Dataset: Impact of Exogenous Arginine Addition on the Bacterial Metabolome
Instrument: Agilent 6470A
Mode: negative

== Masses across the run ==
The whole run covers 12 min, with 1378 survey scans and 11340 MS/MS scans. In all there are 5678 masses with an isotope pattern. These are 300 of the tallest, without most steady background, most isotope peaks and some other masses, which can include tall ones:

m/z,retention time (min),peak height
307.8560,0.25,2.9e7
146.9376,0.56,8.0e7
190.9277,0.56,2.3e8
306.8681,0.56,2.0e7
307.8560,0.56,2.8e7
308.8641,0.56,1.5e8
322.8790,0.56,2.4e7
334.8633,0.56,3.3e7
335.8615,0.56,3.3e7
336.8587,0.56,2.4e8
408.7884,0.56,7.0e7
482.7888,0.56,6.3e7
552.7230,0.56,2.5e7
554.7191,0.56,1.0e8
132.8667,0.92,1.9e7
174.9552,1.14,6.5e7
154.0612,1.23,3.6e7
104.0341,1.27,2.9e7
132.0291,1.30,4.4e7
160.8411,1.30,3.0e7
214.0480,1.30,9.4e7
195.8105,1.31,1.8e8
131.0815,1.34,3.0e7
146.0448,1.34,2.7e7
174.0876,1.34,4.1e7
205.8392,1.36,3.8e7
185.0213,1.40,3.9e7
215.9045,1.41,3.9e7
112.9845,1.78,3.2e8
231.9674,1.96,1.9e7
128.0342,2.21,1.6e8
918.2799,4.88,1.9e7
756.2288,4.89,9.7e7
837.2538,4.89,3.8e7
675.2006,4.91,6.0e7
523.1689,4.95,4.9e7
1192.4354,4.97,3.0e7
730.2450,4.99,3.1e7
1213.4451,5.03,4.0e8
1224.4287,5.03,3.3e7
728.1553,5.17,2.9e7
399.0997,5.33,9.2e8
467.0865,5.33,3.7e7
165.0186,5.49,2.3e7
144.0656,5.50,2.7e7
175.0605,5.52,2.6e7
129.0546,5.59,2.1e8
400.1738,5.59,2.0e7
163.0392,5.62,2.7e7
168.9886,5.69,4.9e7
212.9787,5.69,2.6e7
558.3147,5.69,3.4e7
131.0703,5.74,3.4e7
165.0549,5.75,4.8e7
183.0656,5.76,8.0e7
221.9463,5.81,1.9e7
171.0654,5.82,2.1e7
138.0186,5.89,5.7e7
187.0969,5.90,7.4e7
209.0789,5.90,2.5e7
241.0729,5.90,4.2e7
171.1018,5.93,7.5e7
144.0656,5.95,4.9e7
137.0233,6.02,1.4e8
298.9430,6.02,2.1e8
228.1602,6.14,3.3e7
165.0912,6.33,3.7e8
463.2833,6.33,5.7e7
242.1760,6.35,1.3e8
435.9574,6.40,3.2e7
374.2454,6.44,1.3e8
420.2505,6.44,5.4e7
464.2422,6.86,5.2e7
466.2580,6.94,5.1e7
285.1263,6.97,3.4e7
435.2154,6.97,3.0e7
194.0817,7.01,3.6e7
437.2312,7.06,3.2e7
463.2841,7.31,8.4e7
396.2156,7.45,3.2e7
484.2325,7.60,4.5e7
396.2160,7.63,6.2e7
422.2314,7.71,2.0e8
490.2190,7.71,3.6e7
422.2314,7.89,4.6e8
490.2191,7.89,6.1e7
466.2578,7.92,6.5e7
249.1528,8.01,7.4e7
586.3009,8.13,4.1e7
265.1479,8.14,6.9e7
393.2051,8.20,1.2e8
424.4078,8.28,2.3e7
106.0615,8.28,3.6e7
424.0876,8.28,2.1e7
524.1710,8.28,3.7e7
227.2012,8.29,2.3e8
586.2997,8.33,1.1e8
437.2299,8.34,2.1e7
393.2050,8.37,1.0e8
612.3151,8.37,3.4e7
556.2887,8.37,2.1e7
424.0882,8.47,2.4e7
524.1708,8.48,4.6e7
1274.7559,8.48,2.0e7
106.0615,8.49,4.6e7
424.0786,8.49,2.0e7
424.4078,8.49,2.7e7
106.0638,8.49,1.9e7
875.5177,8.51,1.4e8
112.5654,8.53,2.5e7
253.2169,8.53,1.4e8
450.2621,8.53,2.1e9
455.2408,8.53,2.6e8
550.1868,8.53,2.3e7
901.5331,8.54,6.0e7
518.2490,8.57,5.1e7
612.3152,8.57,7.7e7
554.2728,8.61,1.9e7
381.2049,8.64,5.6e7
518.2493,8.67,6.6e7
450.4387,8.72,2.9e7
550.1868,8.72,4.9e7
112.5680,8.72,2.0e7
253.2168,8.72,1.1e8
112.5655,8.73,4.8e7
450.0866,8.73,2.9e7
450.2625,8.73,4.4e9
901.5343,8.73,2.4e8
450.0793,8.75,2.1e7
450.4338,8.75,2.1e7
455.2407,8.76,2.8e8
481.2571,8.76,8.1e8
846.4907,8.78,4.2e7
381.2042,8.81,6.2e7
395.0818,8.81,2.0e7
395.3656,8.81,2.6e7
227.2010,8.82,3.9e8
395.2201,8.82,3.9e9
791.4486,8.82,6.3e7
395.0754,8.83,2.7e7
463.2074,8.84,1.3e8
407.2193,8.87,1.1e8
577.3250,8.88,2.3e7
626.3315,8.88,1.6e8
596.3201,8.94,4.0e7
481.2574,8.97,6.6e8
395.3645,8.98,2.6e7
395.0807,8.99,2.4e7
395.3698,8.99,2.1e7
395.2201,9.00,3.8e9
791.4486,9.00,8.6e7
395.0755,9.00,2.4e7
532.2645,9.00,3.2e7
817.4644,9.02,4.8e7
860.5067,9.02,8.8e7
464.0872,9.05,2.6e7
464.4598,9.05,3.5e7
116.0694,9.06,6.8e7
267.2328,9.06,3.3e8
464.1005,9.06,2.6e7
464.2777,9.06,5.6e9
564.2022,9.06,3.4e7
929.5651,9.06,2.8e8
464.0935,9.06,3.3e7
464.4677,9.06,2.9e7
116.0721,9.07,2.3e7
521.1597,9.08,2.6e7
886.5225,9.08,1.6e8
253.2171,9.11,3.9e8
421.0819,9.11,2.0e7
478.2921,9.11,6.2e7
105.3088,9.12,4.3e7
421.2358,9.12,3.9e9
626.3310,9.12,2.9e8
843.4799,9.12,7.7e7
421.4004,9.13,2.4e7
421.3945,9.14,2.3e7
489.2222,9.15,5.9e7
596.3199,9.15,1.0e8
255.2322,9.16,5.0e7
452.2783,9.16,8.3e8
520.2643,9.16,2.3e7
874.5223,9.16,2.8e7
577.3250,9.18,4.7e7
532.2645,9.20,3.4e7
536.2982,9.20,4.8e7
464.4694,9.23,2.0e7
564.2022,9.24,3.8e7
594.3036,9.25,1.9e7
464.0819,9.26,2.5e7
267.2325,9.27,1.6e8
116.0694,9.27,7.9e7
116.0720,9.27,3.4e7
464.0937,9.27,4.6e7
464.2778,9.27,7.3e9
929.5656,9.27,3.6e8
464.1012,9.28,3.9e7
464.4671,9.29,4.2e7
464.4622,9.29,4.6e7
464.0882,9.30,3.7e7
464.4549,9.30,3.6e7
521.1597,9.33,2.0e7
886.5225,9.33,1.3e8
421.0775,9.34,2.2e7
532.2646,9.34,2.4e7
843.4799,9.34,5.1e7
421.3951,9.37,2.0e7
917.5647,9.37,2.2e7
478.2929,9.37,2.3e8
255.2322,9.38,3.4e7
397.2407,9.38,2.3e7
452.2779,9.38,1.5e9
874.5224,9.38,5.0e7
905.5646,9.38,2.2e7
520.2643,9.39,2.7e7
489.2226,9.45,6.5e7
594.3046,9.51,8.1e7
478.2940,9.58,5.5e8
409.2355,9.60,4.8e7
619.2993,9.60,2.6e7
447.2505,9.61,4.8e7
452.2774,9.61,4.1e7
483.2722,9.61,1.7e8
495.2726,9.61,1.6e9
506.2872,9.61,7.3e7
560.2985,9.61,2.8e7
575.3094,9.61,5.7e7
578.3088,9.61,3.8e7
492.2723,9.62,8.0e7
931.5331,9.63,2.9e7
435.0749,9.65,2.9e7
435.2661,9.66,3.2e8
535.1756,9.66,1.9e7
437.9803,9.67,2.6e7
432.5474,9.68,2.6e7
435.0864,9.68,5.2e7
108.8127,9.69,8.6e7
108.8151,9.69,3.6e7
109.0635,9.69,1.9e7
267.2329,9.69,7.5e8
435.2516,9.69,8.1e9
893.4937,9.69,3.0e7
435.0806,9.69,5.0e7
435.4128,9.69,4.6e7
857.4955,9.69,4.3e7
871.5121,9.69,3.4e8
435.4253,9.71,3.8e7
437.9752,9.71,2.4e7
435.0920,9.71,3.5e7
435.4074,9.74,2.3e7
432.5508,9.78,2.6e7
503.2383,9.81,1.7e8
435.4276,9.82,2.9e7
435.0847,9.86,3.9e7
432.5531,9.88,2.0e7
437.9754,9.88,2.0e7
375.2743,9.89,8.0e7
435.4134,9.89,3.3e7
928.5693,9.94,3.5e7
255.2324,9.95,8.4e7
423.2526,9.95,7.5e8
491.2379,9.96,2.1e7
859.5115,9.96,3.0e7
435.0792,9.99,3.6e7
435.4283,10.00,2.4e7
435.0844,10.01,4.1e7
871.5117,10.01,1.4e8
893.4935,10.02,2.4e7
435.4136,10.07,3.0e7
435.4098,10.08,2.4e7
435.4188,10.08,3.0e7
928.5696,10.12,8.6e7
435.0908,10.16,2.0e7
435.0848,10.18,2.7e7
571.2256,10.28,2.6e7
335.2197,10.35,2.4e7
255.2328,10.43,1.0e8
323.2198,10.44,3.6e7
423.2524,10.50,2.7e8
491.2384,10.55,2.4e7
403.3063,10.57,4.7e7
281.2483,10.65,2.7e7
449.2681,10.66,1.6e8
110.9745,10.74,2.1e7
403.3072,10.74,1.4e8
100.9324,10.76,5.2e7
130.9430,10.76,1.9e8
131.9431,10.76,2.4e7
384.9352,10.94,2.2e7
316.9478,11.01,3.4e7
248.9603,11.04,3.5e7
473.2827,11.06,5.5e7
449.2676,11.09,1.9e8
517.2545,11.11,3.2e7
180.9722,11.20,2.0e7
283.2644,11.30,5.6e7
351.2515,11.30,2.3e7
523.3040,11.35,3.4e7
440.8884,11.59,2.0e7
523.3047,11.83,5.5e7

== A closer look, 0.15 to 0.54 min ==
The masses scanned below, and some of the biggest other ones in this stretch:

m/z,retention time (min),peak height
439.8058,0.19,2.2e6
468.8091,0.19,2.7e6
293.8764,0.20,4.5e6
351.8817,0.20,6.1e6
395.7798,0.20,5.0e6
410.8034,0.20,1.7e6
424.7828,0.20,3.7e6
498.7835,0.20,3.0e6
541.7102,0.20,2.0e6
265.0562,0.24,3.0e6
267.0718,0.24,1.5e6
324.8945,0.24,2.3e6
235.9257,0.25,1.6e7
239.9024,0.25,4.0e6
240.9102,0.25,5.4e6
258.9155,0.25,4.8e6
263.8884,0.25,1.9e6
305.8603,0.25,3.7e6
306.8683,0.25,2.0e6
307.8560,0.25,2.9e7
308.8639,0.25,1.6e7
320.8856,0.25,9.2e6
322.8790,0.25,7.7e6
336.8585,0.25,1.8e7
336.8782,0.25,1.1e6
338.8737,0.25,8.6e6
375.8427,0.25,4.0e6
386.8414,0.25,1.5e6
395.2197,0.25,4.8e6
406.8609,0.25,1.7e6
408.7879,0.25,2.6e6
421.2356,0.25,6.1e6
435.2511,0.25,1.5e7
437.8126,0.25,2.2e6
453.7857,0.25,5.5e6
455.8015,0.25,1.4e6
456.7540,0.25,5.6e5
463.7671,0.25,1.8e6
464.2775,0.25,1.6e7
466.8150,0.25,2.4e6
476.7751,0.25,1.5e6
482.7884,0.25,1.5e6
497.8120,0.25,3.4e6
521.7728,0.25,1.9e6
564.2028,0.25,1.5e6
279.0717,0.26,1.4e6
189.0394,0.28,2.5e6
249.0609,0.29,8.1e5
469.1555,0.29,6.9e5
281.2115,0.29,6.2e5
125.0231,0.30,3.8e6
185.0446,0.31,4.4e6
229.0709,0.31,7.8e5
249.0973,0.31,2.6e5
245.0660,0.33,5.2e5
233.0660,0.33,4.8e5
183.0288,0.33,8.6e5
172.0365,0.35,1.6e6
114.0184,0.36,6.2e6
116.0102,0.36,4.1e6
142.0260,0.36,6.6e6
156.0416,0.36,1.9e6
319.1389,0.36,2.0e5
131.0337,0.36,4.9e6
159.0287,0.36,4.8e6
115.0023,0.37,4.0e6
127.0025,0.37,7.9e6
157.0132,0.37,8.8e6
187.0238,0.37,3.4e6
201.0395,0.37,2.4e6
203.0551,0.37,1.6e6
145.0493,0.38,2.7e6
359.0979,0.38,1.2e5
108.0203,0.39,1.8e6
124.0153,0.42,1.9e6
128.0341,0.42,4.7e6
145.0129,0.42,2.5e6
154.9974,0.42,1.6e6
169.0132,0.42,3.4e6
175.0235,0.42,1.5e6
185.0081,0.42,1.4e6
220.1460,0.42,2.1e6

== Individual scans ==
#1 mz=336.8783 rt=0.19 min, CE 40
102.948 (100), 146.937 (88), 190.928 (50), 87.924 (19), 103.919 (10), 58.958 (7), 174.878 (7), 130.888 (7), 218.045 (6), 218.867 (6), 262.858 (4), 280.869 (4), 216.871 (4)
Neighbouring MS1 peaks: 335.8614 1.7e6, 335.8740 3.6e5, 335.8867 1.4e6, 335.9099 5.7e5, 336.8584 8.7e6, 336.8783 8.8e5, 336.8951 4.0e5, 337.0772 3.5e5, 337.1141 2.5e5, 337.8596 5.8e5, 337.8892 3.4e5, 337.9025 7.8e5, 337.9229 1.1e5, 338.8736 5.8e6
Likely inorganic or metal-containing ion. (p = 0.65) The spectrum may be mixed.

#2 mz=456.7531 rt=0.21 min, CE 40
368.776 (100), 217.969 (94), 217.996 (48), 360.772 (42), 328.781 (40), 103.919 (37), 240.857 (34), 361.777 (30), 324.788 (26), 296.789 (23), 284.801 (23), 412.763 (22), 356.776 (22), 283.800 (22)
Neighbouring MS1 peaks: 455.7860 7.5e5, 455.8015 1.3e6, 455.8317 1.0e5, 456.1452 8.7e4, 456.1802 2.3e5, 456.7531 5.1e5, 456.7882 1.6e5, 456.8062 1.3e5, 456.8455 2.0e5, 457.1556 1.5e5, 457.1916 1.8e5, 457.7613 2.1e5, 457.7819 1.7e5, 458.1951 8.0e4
Likely inorganic or metal-containing ion. (p = 0.65) The spectrum may be mixed.

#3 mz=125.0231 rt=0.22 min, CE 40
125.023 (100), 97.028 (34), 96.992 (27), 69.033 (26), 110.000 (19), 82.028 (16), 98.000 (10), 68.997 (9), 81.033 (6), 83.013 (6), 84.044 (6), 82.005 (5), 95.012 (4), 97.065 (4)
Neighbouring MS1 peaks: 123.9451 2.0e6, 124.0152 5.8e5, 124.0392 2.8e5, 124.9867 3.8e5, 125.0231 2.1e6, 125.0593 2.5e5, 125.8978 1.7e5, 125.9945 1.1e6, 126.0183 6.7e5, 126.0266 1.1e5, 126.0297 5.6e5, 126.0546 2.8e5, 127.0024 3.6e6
Ion formula C6H5O3-; adduct and structure open. (p = 0.91).
Fragment ions: m/z 68.997 C3HO2- loss of C3H4O | m/z 69.033 C4H5O- loss of C2O2 | m/z 81.033 C5H5O- loss of CO2 | m/z 82.005 C4H2O2-• | m/z 83.013 C4H3O2- loss of C2H2O | m/z 95.012 C5H3O2- loss of CH2O | m/z 96.992 C4HO3- loss of C2H4 | m/z 97.028 C5H5O2- loss of CO | m/z 98.000 C4H2O3-• | m/z 125.023 C6H5O3- (precursor)

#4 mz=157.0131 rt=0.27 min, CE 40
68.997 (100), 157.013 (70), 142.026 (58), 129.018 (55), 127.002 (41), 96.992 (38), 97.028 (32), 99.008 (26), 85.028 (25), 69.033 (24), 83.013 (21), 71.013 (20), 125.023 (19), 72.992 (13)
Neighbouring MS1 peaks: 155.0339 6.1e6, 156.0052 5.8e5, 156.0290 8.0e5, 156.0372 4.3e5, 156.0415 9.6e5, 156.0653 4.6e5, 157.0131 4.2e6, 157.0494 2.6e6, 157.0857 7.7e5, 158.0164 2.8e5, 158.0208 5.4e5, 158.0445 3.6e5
Ion formula C6H5O5-; adduct and structure open. (p = 0.91).
Fragment ions: m/z 68.997 C3HO2- loss of C3H4O3 | m/z 69.033 C4H5O- loss of C2O4 | m/z 71.013 C3H3O2- loss of C3H2O3 | m/z 72.992 C2HO3- loss of C4H4O2 | m/z 83.013 C4H3O2- loss of C2H2O3 | m/z 85.028 C4H5O2- loss of C2O3 | m/z 96.992 C4HO3- loss of C2H4O2 | m/z 99.008 C4H3O3- loss of C2H2O2 | m/z 127.002 C5H3O4- loss of CH2O | m/z 129.018 C5H5O4- loss of CO | m/z 157.013 C6H5O5- (precursor)

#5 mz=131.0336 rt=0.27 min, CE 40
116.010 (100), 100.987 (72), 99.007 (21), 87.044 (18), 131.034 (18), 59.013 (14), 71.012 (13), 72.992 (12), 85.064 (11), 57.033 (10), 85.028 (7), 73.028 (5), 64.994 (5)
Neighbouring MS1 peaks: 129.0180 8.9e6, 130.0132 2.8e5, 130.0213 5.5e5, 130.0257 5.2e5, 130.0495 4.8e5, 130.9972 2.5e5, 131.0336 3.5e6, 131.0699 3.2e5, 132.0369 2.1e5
Ion formula C5H7O4-; adduct and structure open. (p = 0.92).
Fragment ions: m/z 57.033 C3H5O- loss of C2H2O3 | m/z 59.013 C2H3O2- loss of C3H4O2 | m/z 71.012 C3H3O2- loss of C2H4O2 | m/z 72.992 C2HO3- loss of C3H6O | m/z 85.028 C4H5O2- loss of CH2O2 | m/z 87.044 C4H7O2- loss of CO2 | m/z 99.007 C4H3O3- loss of CH4O | m/z 100.987 C3HO4- loss of C2H6 | m/z 131.034 C5H7O4- (precursor)

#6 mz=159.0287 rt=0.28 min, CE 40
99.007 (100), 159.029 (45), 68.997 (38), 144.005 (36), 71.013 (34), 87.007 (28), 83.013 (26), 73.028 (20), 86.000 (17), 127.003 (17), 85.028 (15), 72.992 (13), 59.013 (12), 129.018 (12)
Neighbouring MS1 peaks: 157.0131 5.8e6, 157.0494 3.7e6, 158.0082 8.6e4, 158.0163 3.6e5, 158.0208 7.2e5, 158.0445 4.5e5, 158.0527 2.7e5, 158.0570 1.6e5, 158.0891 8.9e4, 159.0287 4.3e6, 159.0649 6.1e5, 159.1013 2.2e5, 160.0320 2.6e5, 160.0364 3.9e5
Ion formula C6H7O5-; adduct and structure open. (p = 0.92).
Fragment ions: m/z 59.013 C2H3O2- | m/z 68.997 C3HO2- loss of C3H6O3 | m/z 71.013 C3H3O2- loss of C3H4O3 | m/z 72.992 C2HO3- loss of C4H6O2 | m/z 73.028 C3H5O2- loss of C3H2O3 | m/z 83.013 C4H3O2- loss of C2H4O3 | m/z 85.028 C4H5O2- loss of C2H2O3 | m/z 87.007 C3H3O3- loss of C3H4O2 | m/z 99.007 C4H3O3- loss of C2H4O2 | m/z 127.003 C5H3O4- loss of CH4O | m/z 129.018 C5H5O4- loss of CH2O | m/z 144.005 C5H4O5-• | m/z 159.029 C6H7O5- (precursor)

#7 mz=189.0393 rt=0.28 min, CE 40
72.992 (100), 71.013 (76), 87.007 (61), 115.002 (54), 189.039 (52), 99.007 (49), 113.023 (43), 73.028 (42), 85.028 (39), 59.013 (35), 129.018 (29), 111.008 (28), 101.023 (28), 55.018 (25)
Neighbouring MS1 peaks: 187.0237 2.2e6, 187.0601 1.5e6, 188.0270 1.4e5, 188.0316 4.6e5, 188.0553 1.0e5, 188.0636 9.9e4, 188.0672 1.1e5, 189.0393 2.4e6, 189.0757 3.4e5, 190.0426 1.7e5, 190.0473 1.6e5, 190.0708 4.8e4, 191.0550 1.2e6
Ion formula C7H9O6-; adduct and structure open. (p = 0.91).
Fragment ions: m/z 55.018 C3H3O- | m/z 59.013 C2H3O2- | m/z 71.013 C3H3O2- | m/z 72.992 C2HO3- | m/z 73.028 C3H5O2- | m/z 85.028 C4H5O2- | m/z 87.007 C3H3O3- | m/z 99.007 C4H3O3- loss of C3H6O3 | m/z 101.023 C4H5O3- loss of C3H4O3 | m/z 111.008 C5H3O3- loss of C2H6O3 | m/z 113.023 C5H5O3- loss of C2H4O3 | m/z 115.002 C4H3O4- loss of C3H6O2 | m/z 129.018 C5H5O4- loss of C2H4O2 | m/z 189.039 C7H9O6- (precursor)

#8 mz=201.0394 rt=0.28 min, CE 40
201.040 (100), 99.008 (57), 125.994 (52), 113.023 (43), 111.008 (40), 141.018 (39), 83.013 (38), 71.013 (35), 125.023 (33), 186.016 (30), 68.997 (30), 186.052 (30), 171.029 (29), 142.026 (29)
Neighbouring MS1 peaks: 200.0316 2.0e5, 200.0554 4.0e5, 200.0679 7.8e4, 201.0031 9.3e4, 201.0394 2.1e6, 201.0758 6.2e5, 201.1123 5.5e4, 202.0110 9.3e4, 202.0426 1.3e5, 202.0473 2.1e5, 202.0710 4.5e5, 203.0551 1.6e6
Ion formula probably C8H9O6-. (p = 0.80).
Fragment ions: m/z 68.997 C3HO2- | m/z 71.013 C3H3O2- | m/z 83.013 C4H3O2- | m/z 99.008 C4H3O3- | m/z 111.008 C5H3O3- loss of C3H6O3 | m/z 113.023 C5H5O3- loss of C3H4O3 | m/z 125.023 C6H5O3- loss of C2H4O3 | m/z 141.018 C6H5O4- loss of C2H4O2 | m/z 142.026 C6H6O4-• | m/z 171.029 C7H7O5- loss of CH2O | m/z 186.016 C7H6O6-• | m/z 201.040 C8H9O6- (precursor)

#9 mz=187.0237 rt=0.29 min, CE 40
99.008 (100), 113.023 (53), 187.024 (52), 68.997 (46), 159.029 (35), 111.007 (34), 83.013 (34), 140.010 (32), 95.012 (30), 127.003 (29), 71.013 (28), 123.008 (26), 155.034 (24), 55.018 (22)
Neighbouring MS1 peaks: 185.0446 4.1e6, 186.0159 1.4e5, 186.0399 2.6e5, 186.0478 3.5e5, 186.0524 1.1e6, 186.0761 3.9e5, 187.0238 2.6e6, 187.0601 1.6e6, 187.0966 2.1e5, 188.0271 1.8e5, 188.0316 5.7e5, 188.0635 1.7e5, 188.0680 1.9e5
Ion formula C7H7O6-; adduct and structure open. (p = 0.91).
Fragment ions: m/z 55.018 C3H3O- | m/z 68.997 C3HO2- | m/z 71.013 C3H3O2- | m/z 83.013 C4H3O2- | m/z 95.012 C5H3O2- loss of C2H4O4 | m/z 99.008 C4H3O3- loss of C3H4O3 | m/z 111.007 C5H3O3- loss of C2H4O3 | m/z 113.023 C5H5O3- loss of C2H2O3 | m/z 127.003 C5H3O4- loss of C2H4O2 | m/z 140.010 C6H4O4-• | m/z 159.029 C6H7O5- loss of CO | m/z 187.024 C7H7O6- (precursor)

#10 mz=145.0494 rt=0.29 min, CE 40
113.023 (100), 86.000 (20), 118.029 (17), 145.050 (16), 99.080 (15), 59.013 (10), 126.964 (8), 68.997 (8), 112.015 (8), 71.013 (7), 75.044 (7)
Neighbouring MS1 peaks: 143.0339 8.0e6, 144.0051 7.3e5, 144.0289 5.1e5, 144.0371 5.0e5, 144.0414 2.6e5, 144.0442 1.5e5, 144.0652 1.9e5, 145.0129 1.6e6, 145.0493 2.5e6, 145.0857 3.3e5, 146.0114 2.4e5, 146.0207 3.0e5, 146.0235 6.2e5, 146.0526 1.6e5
Ion formula C6H9O4-; adduct and structure open. (p = 0.90).
Fragment ions: m/z 59.013 C2H3O2- loss of C4H6O2 | m/z 68.997 C3HO2- loss of C3H8O2 | m/z 71.013 C3H3O2- loss of C3H6O2 | m/z 75.044 C3H7O2- loss of C3H2O2 | m/z 113.023 C5H5O3- loss of CH4O | m/z 145.050 C6H9O4- (precursor)

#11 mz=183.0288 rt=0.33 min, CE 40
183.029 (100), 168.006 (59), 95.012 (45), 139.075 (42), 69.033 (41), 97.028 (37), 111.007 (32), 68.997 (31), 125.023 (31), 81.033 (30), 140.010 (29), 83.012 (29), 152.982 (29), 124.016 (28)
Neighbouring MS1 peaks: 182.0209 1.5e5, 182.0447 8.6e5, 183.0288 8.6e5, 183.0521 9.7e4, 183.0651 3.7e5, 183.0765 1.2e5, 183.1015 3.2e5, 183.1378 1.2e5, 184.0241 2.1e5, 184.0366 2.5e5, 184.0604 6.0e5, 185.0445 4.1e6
Ion formula C8H7O5-; adduct and structure open. (p = 0.92).
Fragment ions: m/z 68.997 C3HO2- | m/z 69.033 C4H5O- | m/z 81.033 C5H5O- | m/z 83.012 C4H3O2- | m/z 95.012 C5H3O2- loss of C3H4O3 | m/z 97.028 C5H5O2- loss of C3H2O3 | m/z 111.007 C5H3O3- loss of C3H4O2 | m/z 124.016 C6H4O3-• | m/z 125.023 C6H5O3- loss of C2H2O2 | m/z 140.010 C6H4O4-• | m/z 168.006 C7H4O5-• | m/z 183.029 C8H7O5- (precursor)

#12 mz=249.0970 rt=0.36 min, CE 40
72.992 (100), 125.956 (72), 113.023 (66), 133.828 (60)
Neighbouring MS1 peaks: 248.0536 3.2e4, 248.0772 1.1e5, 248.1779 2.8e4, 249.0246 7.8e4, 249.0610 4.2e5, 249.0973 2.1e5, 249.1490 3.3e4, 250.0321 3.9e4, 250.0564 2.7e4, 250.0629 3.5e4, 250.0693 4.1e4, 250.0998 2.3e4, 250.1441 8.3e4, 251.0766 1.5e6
Ion formula probably C10H17O7-. The spectrum may be mixed.

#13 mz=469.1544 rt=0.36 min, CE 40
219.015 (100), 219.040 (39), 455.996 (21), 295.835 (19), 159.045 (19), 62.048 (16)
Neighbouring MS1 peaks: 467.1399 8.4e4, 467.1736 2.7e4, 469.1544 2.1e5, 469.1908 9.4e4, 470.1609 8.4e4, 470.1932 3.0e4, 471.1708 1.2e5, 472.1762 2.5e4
Candidate ion formulas, none certain: C23H25N4O5S-, score 0.08.

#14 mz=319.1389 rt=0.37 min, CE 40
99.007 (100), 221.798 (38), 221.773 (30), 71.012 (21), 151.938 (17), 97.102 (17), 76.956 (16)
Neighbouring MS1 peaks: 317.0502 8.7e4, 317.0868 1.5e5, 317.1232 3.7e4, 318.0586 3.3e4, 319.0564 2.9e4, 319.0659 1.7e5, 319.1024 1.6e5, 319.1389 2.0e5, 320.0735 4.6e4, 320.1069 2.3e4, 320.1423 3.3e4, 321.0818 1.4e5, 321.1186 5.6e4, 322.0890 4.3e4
No confident match or formula. The spectrum may be mixed.

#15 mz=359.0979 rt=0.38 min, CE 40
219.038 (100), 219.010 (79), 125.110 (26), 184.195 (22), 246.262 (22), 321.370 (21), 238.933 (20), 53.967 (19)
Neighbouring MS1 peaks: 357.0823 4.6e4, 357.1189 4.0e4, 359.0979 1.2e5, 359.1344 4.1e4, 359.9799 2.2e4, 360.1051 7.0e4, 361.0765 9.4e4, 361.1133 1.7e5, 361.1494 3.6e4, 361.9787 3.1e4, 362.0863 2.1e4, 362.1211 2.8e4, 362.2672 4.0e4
Ion formula probably C15H19O10-. This ion alone may not settle the call. Much of the strong signal is not assigned to this ion.

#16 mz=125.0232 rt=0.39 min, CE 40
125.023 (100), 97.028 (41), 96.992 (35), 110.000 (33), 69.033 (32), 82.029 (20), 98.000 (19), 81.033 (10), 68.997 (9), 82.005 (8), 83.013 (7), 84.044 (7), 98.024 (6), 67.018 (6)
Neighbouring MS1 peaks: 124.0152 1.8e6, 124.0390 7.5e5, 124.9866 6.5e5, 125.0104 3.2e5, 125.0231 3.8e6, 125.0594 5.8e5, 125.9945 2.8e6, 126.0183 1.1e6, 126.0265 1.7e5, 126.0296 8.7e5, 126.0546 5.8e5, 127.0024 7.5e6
Ion formula C6H5O3-; adduct and structure open. (p = 0.91).
Fragment ions: m/z 67.018 C4H3O- loss of C2H2O2 | m/z 68.997 C3HO2- loss of C3H4O | m/z 69.033 C4H5O- loss of C2O2 | m/z 81.033 C5H5O- loss of CO2 | m/z 82.005 C4H2O2-• | m/z 83.013 C4H3O2- loss of C2H2O | m/z 96.992 C4HO3- loss of C2H4 | m/z 97.028 C5H5O2- loss of CO | m/z 98.000 C4H2O3-• | m/z 125.023 C6H5O3- (precursor)

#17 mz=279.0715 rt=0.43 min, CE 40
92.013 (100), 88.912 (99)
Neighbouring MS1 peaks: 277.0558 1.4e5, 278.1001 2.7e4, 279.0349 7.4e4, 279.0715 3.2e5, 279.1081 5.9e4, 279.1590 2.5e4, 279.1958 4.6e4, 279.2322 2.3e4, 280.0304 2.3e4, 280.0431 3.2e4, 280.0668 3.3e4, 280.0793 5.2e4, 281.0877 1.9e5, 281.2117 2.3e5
Ion formula probably C10H15O9-. This ion alone may not settle the call.

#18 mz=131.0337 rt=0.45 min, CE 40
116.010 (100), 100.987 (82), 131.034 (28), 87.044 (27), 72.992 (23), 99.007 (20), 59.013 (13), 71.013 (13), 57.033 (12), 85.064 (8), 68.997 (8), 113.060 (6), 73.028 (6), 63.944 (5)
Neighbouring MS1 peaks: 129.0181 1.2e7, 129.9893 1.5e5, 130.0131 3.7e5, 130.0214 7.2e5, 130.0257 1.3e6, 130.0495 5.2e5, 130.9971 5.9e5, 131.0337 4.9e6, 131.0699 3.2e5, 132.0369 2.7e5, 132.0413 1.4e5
Ion formula C5H7O4-; adduct and structure open. (p = 0.92).
Fragment ions: m/z 57.033 C3H5O- loss of C2H2O3 | m/z 59.013 C2H3O2- loss of C3H4O2 | m/z 68.997 C3HO2- loss of C2H6O2 | m/z 71.013 C3H3O2- loss of C2H4O2 | m/z 72.992 C2HO3- loss of C3H6O | m/z 87.044 C4H7O2- loss of CO2 | m/z 99.007 C4H3O3- loss of CH4O | m/z 100.987 C3HO4- loss of C2H6 | m/z 131.034 C5H7O4- (precursor)

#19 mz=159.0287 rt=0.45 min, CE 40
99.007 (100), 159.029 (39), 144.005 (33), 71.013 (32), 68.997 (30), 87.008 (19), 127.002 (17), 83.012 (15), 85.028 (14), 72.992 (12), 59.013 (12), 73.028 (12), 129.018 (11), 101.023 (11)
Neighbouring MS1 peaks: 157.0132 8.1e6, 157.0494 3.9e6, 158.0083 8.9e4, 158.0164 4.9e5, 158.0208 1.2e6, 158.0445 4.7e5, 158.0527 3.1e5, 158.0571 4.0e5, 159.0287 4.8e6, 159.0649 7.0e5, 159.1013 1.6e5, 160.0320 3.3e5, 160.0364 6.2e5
Ion formula C6H7O5-; adduct and structure open. (p = 0.92).
Fragment ions: m/z 59.013 C2H3O2- | m/z 68.997 C3HO2- loss of C3H6O3 | m/z 71.013 C3H3O2- loss of C3H4O3 | m/z 72.992 C2HO3- loss of C4H6O2 | m/z 73.028 C3H5O2- loss of C3H2O3 | m/z 83.012 C4H3O2- loss of C2H4O3 | m/z 85.028 C4H5O2- loss of C2H2O3 | m/z 87.008 C3H3O3- loss of C3H4O2 | m/z 99.007 C4H3O3- loss of C2H4O2 | m/z 101.023 C4H5O3- loss of C2H2O2 | m/z 127.002 C5H3O4- loss of CH4O | m/z 129.018 C5H5O4- loss of CH2O | m/z 144.005 C5H4O5-• | m/z 159.029 C6H7O5- (precursor)

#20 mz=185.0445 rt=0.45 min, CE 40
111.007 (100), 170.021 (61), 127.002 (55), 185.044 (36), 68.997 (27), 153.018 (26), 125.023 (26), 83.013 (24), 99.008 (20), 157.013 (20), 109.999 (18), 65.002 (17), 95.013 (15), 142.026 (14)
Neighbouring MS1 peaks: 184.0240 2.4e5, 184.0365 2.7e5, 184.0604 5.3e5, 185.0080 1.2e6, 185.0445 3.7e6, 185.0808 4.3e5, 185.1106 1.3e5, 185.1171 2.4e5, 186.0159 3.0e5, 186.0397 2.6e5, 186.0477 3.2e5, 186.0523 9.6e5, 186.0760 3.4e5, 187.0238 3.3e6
Ion formula probably C8H9O5-. (p = 0.77).
Fragment ions: m/z 65.002 C4HO- | m/z 68.997 C3HO2- | m/z 83.013 C4H3O2- | m/z 95.013 C5H3O2- loss of C3H6O3 | m/z 99.008 C4H3O3- loss of C4H6O2 | m/z 111.007 C5H3O3- loss of C3H6O2 | m/z 125.023 C6H5O3- loss of C2H4O2 | m/z 127.002 C5H3O4- loss of C3H6O | m/z 142.026 C6H6O4-• | m/z 153.018 C7H5O4- loss of CH4O | m/z 157.013 C6H5O5- loss of C2H4 | m/z 170.021 C7H6O5-• | m/z 185.044 C8H9O5- (precursor)

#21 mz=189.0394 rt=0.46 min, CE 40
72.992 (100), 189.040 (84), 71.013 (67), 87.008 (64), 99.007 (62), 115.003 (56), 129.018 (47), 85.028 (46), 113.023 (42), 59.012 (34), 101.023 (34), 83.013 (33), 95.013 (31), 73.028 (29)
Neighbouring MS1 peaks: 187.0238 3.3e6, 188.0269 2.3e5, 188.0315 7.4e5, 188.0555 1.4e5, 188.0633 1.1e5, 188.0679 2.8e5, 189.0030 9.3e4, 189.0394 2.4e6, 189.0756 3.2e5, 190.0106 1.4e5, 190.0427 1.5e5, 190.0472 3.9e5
Ion formula C7H9O6-; adduct and structure open. (p = 0.91).
Fragment ions: m/z 59.012 C2H3O2- | m/z 71.013 C3H3O2- | m/z 72.992 C2HO3- | m/z 73.028 C3H5O2- | m/z 83.013 C4H3O2- | m/z 85.028 C4H5O2- | m/z 87.008 C3H3O3- | m/z 95.013 C5H3O2- loss of C2H6O4 | m/z 99.007 C4H3O3- loss of C3H6O3 | m/z 101.023 C4H5O3- loss of C3H4O3 | m/z 113.023 C5H5O3- loss of C2H4O3 | m/z 115.003 C4H3O4- loss of C3H6O2 | m/z 129.018 C5H5O4- loss of C2H4O2 | m/z 189.040 C7H9O6- (precursor)

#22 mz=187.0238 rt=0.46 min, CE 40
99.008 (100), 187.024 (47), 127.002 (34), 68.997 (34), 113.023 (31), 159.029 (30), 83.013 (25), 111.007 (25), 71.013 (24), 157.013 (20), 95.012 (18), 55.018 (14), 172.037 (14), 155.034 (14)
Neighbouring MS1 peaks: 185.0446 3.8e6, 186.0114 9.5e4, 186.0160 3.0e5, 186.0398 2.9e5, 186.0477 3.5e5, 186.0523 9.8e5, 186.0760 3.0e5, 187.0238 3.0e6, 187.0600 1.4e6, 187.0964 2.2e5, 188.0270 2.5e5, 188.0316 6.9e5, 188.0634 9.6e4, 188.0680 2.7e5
Ion formula C7H7O6-; adduct and structure open. (p = 0.91).
Fragment ions: m/z 55.018 C3H3O- | m/z 68.997 C3HO2- | m/z 71.013 C3H3O2- | m/z 83.013 C4H3O2- | m/z 95.012 C5H3O2- loss of C2H4O4 | m/z 99.008 C4H3O3- loss of C3H4O3 | m/z 111.007 C5H3O3- loss of C2H4O3 | m/z 113.023 C5H5O3- loss of C2H2O3 | m/z 127.002 C5H3O4- loss of C2H4O2 | m/z 157.013 C6H5O5- loss of CH2O | m/z 159.029 C6H7O5- loss of CO | m/z 187.024 C7H7O6- (precursor)

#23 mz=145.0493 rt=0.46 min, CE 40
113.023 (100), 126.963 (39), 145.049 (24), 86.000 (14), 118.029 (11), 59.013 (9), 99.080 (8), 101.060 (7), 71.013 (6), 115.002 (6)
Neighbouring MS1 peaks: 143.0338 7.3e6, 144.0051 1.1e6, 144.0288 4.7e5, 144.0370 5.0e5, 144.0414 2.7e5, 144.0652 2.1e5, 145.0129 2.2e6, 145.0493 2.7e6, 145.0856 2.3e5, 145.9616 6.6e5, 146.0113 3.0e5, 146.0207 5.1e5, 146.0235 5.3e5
Ion formula C6H9O4-; adduct and structure open. (p = 0.90).
Fragment ions: m/z 59.013 C2H3O2- loss of C4H6O2 | m/z 71.013 C3H3O2- loss of C3H6O2 | m/z 101.060 C5H9O2- loss of CO2 | m/z 113.023 C5H5O3- loss of CH4O | m/z 115.002 C4H3O4- loss of C2H6 | m/z 145.049 C6H9O4- (precursor)

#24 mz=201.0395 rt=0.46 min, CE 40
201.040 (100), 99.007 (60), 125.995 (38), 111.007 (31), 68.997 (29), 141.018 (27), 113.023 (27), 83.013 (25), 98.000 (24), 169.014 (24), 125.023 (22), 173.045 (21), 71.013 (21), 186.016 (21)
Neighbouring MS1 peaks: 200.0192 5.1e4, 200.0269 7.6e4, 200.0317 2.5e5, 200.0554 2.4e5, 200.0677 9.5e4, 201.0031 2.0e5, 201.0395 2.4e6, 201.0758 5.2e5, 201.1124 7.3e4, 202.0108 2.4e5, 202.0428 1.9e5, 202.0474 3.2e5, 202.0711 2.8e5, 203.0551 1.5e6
Ion formula probably C8H9O6-. (p = 0.80).
Fragment ions: m/z 68.997 C3HO2- | m/z 71.013 C3H3O2- | m/z 83.013 C4H3O2- | m/z 98.000 C4H2O3-• | m/z 99.007 C4H3O3- | m/z 111.007 C5H3O3- loss of C3H6O3 | m/z 113.023 C5H5O3- loss of C3H4O3 | m/z 125.023 C6H5O3- loss of C2H4O3 | m/z 141.018 C6H5O4- loss of C2H4O2 | m/z 169.014 C7H5O5- loss of CH4O | m/z 173.045 C7H9O5- loss of CO | m/z 186.016 C7H6O6-• | m/z 201.040 C8H9O6- (precursor)

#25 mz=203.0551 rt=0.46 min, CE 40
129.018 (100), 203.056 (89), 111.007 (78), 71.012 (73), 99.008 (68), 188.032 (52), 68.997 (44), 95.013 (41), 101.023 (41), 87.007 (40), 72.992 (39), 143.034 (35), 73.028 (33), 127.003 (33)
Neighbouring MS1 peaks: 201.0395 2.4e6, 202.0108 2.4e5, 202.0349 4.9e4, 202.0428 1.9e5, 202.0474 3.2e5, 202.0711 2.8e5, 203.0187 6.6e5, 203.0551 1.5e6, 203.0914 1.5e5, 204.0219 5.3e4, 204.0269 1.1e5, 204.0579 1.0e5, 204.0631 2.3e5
Ion formula probably C8H11O6-. (p = 0.88).
Fragment ions: m/z 68.997 C3HO2- | m/z 71.012 C3H3O2- | m/z 72.992 C2HO3- | m/z 73.028 C3H5O2- | m/z 87.007 C3H3O3- | m/z 95.013 C5H3O2- | m/z 99.008 C4H3O3- | m/z 101.023 C4H5O3- | m/z 111.007 C5H3O3- loss of C3H8O3 | m/z 127.003 C5H3O4- loss of C3H8O2 | m/z 129.018 C5H5O4- loss of C3H6O2 | m/z 143.034 C6H7O4- loss of C2H4O2 | m/z 188.032 C7H8O6-• | m/z 203.056 C8H11O6- (precursor)

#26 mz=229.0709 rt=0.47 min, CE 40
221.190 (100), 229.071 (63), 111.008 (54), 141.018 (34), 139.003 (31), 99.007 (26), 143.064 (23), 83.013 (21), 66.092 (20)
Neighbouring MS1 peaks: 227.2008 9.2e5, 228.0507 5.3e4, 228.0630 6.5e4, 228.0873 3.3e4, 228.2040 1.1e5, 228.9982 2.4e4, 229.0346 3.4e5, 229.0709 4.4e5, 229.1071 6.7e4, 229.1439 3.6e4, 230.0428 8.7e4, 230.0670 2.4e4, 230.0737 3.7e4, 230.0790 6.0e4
Ion formula probably C10H13O6-. This scan alone may not settle the call. (p = 0.75) The spectrum may be mixed.
Fragment ions: m/z 83.013 C4H3O2- | m/z 99.007 C4H3O3- | m/z 111.008 C5H3O3- | m/z 141.018 C6H5O4- loss of C4H8O2 | m/z 229.071 C10H13O6- (precursor)

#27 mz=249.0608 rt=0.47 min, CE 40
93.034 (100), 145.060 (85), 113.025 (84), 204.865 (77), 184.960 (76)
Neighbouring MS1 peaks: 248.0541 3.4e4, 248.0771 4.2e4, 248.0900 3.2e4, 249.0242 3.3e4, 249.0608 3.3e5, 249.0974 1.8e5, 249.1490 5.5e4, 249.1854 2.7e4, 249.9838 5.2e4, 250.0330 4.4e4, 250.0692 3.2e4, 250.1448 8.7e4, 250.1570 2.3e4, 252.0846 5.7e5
Ion formula probably C9H13O8-. This scan alone may not settle the call.

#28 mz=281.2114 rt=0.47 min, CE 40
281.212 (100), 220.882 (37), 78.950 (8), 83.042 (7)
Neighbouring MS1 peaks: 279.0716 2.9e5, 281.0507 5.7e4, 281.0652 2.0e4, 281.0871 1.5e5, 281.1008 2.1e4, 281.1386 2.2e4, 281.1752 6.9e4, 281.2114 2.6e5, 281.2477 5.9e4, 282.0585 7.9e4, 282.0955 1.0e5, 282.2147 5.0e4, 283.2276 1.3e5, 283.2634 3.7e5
Ion formula probably C17H29O3-. This scan alone may not settle the call. The spectrum may be mixed.

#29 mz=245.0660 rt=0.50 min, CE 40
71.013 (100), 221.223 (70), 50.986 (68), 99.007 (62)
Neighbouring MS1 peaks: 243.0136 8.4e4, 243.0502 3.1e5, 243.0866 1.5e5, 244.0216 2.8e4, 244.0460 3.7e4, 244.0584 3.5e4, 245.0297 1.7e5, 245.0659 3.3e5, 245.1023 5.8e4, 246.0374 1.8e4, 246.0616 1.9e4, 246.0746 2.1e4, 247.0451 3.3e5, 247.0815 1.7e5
Ion formula probably C10H13O7-. (p = 0.64).
Fragment ions: m/z 71.013 C3H3O2- | m/z 99.007 C4H3O3-

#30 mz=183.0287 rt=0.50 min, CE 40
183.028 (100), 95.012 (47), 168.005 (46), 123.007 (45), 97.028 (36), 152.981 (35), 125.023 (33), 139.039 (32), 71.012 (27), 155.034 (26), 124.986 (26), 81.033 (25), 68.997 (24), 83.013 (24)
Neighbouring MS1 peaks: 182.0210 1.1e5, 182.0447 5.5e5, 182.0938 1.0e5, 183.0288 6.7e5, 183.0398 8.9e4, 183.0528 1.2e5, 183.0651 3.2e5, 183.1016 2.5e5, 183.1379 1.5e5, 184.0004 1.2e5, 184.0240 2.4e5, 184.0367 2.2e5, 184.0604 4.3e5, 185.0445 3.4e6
Ion formula C8H7O5-; adduct and structure open. (p = 0.92).
Fragment ions: m/z 81.033 C5H5O- | m/z 83.013 C4H3O2- | m/z 95.012 C5H3O2- loss of C3H4O3 | m/z 97.028 C5H5O2- loss of C3H2O3 | m/z 125.023 C6H5O3- loss of C2H2O2 | m/z 139.039 C7H7O3- loss of CO2 | m/z 155.034 C7H7O4- loss of CO | m/z 168.005 C7H4O5-• | m/z 183.028 C8H7O5- (precursor)

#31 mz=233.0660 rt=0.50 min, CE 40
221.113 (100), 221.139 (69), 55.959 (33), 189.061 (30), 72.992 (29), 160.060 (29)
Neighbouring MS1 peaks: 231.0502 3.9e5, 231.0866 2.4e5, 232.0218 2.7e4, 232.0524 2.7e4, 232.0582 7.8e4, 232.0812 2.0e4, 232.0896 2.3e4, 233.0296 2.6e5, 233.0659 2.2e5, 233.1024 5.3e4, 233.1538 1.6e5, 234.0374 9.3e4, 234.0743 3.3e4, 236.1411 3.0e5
Ion formula probably C9H13O7-. This scan alone may not settle the call. The spectrum may be mixed.

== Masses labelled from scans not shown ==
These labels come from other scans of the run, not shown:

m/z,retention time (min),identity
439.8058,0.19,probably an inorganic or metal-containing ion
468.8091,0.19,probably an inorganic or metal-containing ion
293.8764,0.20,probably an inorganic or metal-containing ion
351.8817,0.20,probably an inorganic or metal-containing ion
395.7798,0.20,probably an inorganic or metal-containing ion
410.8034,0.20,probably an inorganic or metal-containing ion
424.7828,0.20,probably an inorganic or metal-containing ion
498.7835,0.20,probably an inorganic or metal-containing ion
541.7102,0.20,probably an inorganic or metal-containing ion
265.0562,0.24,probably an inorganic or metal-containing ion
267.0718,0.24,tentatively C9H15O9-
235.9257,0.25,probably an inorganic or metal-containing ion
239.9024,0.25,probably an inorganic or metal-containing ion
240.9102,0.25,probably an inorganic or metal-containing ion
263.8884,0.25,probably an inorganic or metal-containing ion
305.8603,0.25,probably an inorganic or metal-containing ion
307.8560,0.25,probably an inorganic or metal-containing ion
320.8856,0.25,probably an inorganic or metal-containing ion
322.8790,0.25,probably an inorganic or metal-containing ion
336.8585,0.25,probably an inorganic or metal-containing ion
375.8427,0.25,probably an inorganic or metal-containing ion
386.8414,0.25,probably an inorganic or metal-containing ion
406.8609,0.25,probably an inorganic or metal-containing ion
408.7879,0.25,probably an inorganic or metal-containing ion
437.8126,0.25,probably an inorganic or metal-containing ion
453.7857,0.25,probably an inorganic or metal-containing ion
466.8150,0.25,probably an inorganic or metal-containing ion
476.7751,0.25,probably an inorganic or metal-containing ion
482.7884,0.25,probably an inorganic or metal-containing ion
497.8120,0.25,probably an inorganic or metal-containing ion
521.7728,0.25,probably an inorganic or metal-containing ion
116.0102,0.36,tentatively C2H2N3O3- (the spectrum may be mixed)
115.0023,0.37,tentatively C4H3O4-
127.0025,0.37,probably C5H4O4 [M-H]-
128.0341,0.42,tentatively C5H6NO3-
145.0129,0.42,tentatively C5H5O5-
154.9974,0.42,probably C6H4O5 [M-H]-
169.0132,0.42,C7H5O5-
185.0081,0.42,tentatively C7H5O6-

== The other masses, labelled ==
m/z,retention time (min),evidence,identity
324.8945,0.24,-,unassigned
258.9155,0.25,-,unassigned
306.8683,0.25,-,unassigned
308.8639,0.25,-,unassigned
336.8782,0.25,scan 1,probably an inorganic or metal-containing ion
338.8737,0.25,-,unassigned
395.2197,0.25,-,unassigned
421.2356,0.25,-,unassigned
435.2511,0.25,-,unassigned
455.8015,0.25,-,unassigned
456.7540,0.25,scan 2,probably an inorganic or metal-containing ion
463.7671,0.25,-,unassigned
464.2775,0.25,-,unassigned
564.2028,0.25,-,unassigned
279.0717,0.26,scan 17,tentatively C10H15O9-
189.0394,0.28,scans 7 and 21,C7H9O6-
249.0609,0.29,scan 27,tentatively C9H13O8-
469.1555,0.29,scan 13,unassigned
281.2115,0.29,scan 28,tentatively C17H29O3- (the spectrum may be mixed)
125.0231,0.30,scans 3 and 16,C6H5O3-
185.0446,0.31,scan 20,tentatively C8H9O5-
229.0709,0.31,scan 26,tentatively C10H13O6- (the spectrum may be mixed)
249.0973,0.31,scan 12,tentatively C10H17O7- (the spectrum may be mixed)
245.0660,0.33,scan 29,tentatively C10H13O7-
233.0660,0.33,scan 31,tentatively C9H13O7- (the spectrum may be mixed)
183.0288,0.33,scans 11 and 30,C8H7O5-
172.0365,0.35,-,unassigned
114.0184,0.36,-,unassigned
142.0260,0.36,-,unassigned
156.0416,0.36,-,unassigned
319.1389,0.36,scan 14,unassigned
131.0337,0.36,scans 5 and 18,C5H7O4-
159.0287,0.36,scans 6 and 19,C6H7O5-
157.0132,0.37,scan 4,C6H5O5-
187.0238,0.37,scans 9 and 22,C7H7O6-
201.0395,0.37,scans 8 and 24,tentatively C8H9O6-
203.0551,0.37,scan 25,tentatively C8H11O6-
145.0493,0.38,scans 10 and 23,C6H9O4-
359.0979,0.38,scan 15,tentatively C15H19O10- (the spectrum may be mixed)
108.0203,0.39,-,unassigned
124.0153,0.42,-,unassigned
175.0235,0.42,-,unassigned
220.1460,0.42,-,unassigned